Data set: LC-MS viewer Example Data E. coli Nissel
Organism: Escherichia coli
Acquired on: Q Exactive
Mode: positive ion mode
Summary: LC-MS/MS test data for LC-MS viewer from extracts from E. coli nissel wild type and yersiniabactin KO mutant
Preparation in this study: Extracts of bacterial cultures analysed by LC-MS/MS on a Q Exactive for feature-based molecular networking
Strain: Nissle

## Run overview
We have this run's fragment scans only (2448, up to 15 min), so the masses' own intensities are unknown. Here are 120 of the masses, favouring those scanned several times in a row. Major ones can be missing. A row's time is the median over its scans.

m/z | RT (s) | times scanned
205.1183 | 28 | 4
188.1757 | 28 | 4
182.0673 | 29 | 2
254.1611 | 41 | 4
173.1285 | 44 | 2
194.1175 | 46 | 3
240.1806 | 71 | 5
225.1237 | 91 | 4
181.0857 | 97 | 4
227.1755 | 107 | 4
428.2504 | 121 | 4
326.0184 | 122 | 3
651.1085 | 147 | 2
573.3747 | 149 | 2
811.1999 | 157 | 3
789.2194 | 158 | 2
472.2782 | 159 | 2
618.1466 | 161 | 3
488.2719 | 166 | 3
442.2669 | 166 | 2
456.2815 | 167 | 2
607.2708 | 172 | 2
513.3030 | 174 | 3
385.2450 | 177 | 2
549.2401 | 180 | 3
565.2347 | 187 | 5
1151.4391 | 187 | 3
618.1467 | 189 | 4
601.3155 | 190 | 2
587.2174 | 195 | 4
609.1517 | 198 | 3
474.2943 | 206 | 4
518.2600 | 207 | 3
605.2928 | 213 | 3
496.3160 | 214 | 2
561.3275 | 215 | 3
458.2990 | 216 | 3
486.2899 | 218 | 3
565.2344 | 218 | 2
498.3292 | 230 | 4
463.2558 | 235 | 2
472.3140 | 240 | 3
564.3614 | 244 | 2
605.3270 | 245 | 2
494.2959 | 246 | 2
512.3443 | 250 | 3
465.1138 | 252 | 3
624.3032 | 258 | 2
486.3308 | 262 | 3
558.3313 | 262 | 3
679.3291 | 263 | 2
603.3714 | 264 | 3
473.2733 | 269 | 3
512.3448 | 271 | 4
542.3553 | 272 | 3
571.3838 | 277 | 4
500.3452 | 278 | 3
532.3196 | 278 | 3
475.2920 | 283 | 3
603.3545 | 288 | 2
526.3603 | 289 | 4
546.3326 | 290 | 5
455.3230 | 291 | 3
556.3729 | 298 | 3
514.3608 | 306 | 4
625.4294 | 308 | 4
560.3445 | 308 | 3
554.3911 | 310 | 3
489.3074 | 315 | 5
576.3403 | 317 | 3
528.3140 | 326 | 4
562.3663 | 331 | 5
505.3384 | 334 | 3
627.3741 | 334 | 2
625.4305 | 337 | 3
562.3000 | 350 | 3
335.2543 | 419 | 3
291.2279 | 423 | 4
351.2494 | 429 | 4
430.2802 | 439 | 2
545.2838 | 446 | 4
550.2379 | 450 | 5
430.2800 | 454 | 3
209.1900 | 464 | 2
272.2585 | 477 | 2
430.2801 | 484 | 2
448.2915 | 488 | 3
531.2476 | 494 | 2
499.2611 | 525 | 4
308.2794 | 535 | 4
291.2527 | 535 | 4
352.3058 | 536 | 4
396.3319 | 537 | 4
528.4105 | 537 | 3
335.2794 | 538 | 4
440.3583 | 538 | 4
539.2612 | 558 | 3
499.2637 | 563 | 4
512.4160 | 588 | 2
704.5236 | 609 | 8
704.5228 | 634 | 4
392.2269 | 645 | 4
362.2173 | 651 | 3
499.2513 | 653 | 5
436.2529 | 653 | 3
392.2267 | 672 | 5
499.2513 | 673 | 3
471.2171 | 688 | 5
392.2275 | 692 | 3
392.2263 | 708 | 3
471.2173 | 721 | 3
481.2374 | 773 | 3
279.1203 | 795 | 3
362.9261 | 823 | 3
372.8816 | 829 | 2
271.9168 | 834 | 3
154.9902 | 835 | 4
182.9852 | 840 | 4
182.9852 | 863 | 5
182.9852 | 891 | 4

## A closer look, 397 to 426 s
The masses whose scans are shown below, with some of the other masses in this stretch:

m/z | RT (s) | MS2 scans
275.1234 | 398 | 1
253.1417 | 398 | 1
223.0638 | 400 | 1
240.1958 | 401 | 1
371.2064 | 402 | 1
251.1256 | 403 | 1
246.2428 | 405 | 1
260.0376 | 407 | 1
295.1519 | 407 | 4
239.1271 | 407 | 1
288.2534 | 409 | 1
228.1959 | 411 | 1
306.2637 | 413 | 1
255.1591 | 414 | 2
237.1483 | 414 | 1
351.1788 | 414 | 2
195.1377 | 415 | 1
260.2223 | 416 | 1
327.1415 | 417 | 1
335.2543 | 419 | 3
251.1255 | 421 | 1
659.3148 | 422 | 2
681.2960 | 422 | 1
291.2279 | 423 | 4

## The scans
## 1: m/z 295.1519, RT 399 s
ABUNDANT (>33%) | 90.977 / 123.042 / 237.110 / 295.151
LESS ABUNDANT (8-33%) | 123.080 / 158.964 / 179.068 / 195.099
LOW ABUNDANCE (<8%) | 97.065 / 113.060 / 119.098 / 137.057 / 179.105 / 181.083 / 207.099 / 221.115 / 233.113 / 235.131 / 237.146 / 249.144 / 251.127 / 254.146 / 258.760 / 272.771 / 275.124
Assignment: Assigned product ions: 237.110 C11H18NaO4+, 179.068 C8H12NaO3+, 123.042 C5H8NaO2+. Best ion formula, uncertain: C14H24NaO5+.

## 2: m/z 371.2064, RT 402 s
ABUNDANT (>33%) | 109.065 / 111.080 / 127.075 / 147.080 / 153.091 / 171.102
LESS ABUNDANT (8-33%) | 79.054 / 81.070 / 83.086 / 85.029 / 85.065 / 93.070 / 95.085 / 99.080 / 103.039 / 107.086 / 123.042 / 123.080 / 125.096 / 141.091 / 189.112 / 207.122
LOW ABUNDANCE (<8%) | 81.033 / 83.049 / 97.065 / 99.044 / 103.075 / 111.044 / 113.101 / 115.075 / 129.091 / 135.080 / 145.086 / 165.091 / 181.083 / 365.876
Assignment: Likely formula C19H30O7 ([M+H]+, ion C19H31O7+).

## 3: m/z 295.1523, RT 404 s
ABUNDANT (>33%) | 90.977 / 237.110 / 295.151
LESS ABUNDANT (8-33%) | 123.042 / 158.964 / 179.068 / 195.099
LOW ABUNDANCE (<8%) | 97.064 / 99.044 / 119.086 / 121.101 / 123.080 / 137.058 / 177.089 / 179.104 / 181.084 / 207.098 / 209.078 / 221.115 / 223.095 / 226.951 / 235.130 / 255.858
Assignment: Peaks explained: 237.110 C11H18NaO4+, 195.099 C9H16NaO3+, 179.068 C8H12NaO3+, 137.058 C6H10NaO2+, 123.080 C8H11O+, 123.042 C5H8NaO2+. Best ion formula, uncertain: C14H24NaO5+.

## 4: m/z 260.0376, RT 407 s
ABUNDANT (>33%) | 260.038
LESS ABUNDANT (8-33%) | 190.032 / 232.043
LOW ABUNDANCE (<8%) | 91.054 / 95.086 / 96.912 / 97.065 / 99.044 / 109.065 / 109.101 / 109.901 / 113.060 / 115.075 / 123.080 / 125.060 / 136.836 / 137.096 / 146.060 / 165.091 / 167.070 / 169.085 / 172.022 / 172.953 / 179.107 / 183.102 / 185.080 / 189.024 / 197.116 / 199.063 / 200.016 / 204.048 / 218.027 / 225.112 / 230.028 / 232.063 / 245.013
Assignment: Assigned ions: 232.043 C12H10NO2S+, 218.027 C11H8NO2S+, 204.048 C11H10NOS+, 200.016 C11H6NOS+, 190.032 C10H8NOS+, 172.022 C10H6NS+. Likely formula C13H9NO3S ([M+H]+, ion C13H10NO3S+).

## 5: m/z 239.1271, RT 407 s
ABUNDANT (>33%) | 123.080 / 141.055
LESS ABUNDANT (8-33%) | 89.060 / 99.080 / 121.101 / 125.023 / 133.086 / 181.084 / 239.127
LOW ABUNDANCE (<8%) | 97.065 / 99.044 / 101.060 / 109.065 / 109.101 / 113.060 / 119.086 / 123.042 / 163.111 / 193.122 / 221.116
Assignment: Fragment formulas: 141.055 C7H9O3+, 125.023 C6H5O3+, 123.080 C8H11O+, 99.080 C6H11O+. Likely formula C13H18O4 ([M+H]+, ion C13H19O4+).

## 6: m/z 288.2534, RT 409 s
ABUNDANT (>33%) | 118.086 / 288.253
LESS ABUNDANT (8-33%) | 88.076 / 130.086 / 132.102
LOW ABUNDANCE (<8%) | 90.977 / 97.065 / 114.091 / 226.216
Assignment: Fragment formulas: 132.102 C6H14NO2+, 130.086 C6H12NO2+, 118.086 C5H12NO2+, 88.076 C4H10NO+. Ion formula C16H34NO3+; adduct and structure open.

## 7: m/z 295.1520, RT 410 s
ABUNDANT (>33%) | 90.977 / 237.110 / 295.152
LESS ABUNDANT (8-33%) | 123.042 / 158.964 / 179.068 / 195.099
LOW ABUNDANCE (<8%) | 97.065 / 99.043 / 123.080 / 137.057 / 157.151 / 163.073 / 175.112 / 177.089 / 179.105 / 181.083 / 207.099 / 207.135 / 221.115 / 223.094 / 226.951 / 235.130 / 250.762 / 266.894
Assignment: Assigned ions: 237.110 C11H18NaO4+, 195.099 C9H16NaO3+, 123.042 C5H8NaO2+. Best ion formula, uncertain: C14H24NaO5+.

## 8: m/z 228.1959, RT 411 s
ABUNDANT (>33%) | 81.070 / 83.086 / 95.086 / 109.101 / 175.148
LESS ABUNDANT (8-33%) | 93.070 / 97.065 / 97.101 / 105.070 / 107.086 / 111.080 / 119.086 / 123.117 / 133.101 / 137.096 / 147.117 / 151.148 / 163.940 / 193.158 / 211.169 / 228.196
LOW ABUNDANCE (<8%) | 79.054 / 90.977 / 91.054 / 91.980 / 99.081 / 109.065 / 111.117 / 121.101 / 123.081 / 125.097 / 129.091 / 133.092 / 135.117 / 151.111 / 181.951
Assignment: Assigned product ions: 175.148 C13H19+, 95.086 C7H11+. Ion formula C13H26NO2+; adduct and structure open. Likely class: Fatty Acyls.

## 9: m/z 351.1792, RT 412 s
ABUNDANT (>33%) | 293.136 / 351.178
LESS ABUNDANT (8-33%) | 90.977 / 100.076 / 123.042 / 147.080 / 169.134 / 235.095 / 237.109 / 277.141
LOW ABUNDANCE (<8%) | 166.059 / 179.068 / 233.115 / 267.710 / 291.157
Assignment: Neutral losses: C2H4O2 to 291.157. By mass alone: 100.076 C5H10NO+.

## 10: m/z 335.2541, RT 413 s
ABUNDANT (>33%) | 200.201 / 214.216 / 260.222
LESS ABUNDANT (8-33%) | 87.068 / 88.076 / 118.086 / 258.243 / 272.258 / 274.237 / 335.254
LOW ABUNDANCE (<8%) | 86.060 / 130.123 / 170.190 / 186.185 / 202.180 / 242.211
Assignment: Ranked ion formulas (unconfirmed): C16H35N2O5+ 0.17. Neutral losses: C2H5NO2 to 260.222. By mass alone: 170.190 C11H24N+, 118.086 C5H12NO2+, 88.076 C4H10NO+.

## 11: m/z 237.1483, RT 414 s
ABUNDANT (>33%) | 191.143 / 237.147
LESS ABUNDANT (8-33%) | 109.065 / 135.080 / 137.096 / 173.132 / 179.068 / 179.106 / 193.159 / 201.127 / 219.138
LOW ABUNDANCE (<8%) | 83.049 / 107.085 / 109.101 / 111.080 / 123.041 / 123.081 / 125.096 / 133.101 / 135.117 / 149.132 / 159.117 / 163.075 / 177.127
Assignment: Fragment formulas: 219.138 C14H19O2+, 191.143 C13H19O+, 179.106 C11H15O2+, 137.096 C9H13O+. Likely formula C14H20O3 ([M+H]+, ion C14H21O3+).

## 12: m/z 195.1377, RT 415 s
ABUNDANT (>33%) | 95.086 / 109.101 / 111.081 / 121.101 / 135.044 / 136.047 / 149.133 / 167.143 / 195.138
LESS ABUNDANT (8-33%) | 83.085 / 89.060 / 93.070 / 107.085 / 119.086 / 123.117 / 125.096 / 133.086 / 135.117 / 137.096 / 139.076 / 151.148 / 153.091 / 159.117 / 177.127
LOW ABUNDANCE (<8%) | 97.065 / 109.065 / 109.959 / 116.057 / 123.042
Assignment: Peaks explained: 149.133 C11H17+, 111.081 C7H11O+, 109.101 C8H13+. Ion formula C12H19O2+; adduct and structure open.

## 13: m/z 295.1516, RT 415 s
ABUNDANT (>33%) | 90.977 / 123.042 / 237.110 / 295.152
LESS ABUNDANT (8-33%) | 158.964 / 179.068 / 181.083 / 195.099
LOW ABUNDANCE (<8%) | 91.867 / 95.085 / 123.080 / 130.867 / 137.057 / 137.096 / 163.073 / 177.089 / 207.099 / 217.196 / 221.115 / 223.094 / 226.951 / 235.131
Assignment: Fragments: 237.110 C11H18NaO4+, 195.099 C9H16NaO3+, 179.068 C8H12NaO3+, 123.042 C5H8NaO2+. Best ion formula, uncertain: C14H24NaO5+.

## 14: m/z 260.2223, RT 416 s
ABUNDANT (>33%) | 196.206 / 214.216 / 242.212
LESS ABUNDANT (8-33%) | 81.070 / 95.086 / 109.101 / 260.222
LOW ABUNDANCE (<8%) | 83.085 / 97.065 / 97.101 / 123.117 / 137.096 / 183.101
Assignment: Fragment formulas: 242.212 C14H28NO2+, 214.216 C13H28NO+, 196.206 C13H26N+. Ion formula C14H30NO3+; adduct and structure open. Likely class: Carboxylic acids and derivatives.

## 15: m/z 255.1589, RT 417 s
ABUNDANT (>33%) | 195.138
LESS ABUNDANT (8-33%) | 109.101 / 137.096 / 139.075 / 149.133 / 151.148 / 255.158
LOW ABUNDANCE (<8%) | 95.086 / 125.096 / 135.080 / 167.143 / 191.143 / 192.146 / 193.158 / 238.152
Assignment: Assigned product ions: 195.138 C12H19O2+, 139.075 C8H11O2+, 109.101 C8H13+. Likely formula C14H22O4 ([M+H]+, ion C14H23O4+).

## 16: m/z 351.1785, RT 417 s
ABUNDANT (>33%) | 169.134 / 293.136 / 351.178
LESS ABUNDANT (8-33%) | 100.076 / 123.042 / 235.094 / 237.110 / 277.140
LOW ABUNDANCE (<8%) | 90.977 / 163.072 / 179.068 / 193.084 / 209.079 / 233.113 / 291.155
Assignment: Best ion formula, uncertain: C17H28NaO6+. The call may need more than this one scan.

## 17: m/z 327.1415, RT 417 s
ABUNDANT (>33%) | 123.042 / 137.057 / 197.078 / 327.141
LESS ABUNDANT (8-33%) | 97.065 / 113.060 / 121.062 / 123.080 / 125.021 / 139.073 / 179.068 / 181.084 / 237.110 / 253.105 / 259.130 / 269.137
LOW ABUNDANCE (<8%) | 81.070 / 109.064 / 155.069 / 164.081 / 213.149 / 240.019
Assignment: Fragments: 197.078 C8H14NaO4+, 137.057 C6H10NaO2+, 123.042 C5H8NaO2+, 121.062 C6H10NaO+. Likely formula C14H24O7 ([M+Na]+, ion C14H24NaO7+).

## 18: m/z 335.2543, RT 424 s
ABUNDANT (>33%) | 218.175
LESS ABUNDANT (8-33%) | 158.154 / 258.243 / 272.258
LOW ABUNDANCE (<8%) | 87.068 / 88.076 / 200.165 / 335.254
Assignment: Assigned product ions: 258.243 C15H32NO2+, 218.175 C11H24NO3+, 200.165 C11H22NO2+, 158.154 C9H20NO+, 88.076 C4H10NO+. Best ion formula, uncertain: C16H35N2O5+.

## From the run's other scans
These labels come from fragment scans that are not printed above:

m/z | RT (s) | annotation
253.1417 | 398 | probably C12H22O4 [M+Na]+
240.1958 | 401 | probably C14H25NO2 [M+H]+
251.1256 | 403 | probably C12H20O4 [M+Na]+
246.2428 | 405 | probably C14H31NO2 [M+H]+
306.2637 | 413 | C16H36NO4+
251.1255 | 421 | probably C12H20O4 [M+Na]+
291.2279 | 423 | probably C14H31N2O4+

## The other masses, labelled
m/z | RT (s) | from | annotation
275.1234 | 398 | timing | probably [M+2Na-H]+ of the molecule that gives 253.1417 (C12H22O4)
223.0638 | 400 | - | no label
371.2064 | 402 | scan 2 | probably C19H30O7 [M+H]+
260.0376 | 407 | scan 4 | probably C13H9NO3S [M+H]+
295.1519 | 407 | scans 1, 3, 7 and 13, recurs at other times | tentatively C14H24NaO5+ (perhaps background, or a peak's tail)
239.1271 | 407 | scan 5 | probably C13H18O4 [M+H]+
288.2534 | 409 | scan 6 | C16H34NO3+
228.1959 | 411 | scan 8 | C13H26NO2+
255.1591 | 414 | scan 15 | probably C14H22O4 [M+H]+
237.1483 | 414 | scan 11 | probably C14H20O3 [M+H]+
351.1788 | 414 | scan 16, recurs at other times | tentatively C17H28NaO6+ (perhaps background, or a peak's tail)
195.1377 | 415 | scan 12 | C12H19O2+
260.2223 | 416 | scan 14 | C14H30NO3+
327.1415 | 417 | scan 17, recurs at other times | probably C14H24O7 [M+Na]+ (perhaps background, or a peak's tail)
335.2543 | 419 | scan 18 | tentatively C16H35N2O5+
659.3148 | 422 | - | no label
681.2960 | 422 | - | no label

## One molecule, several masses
- At 398 s, 2 masses probably come from one molecule, C12H22O4: 253.1417 [M+Na]+ and 275.1234 [M+2Na-H]+.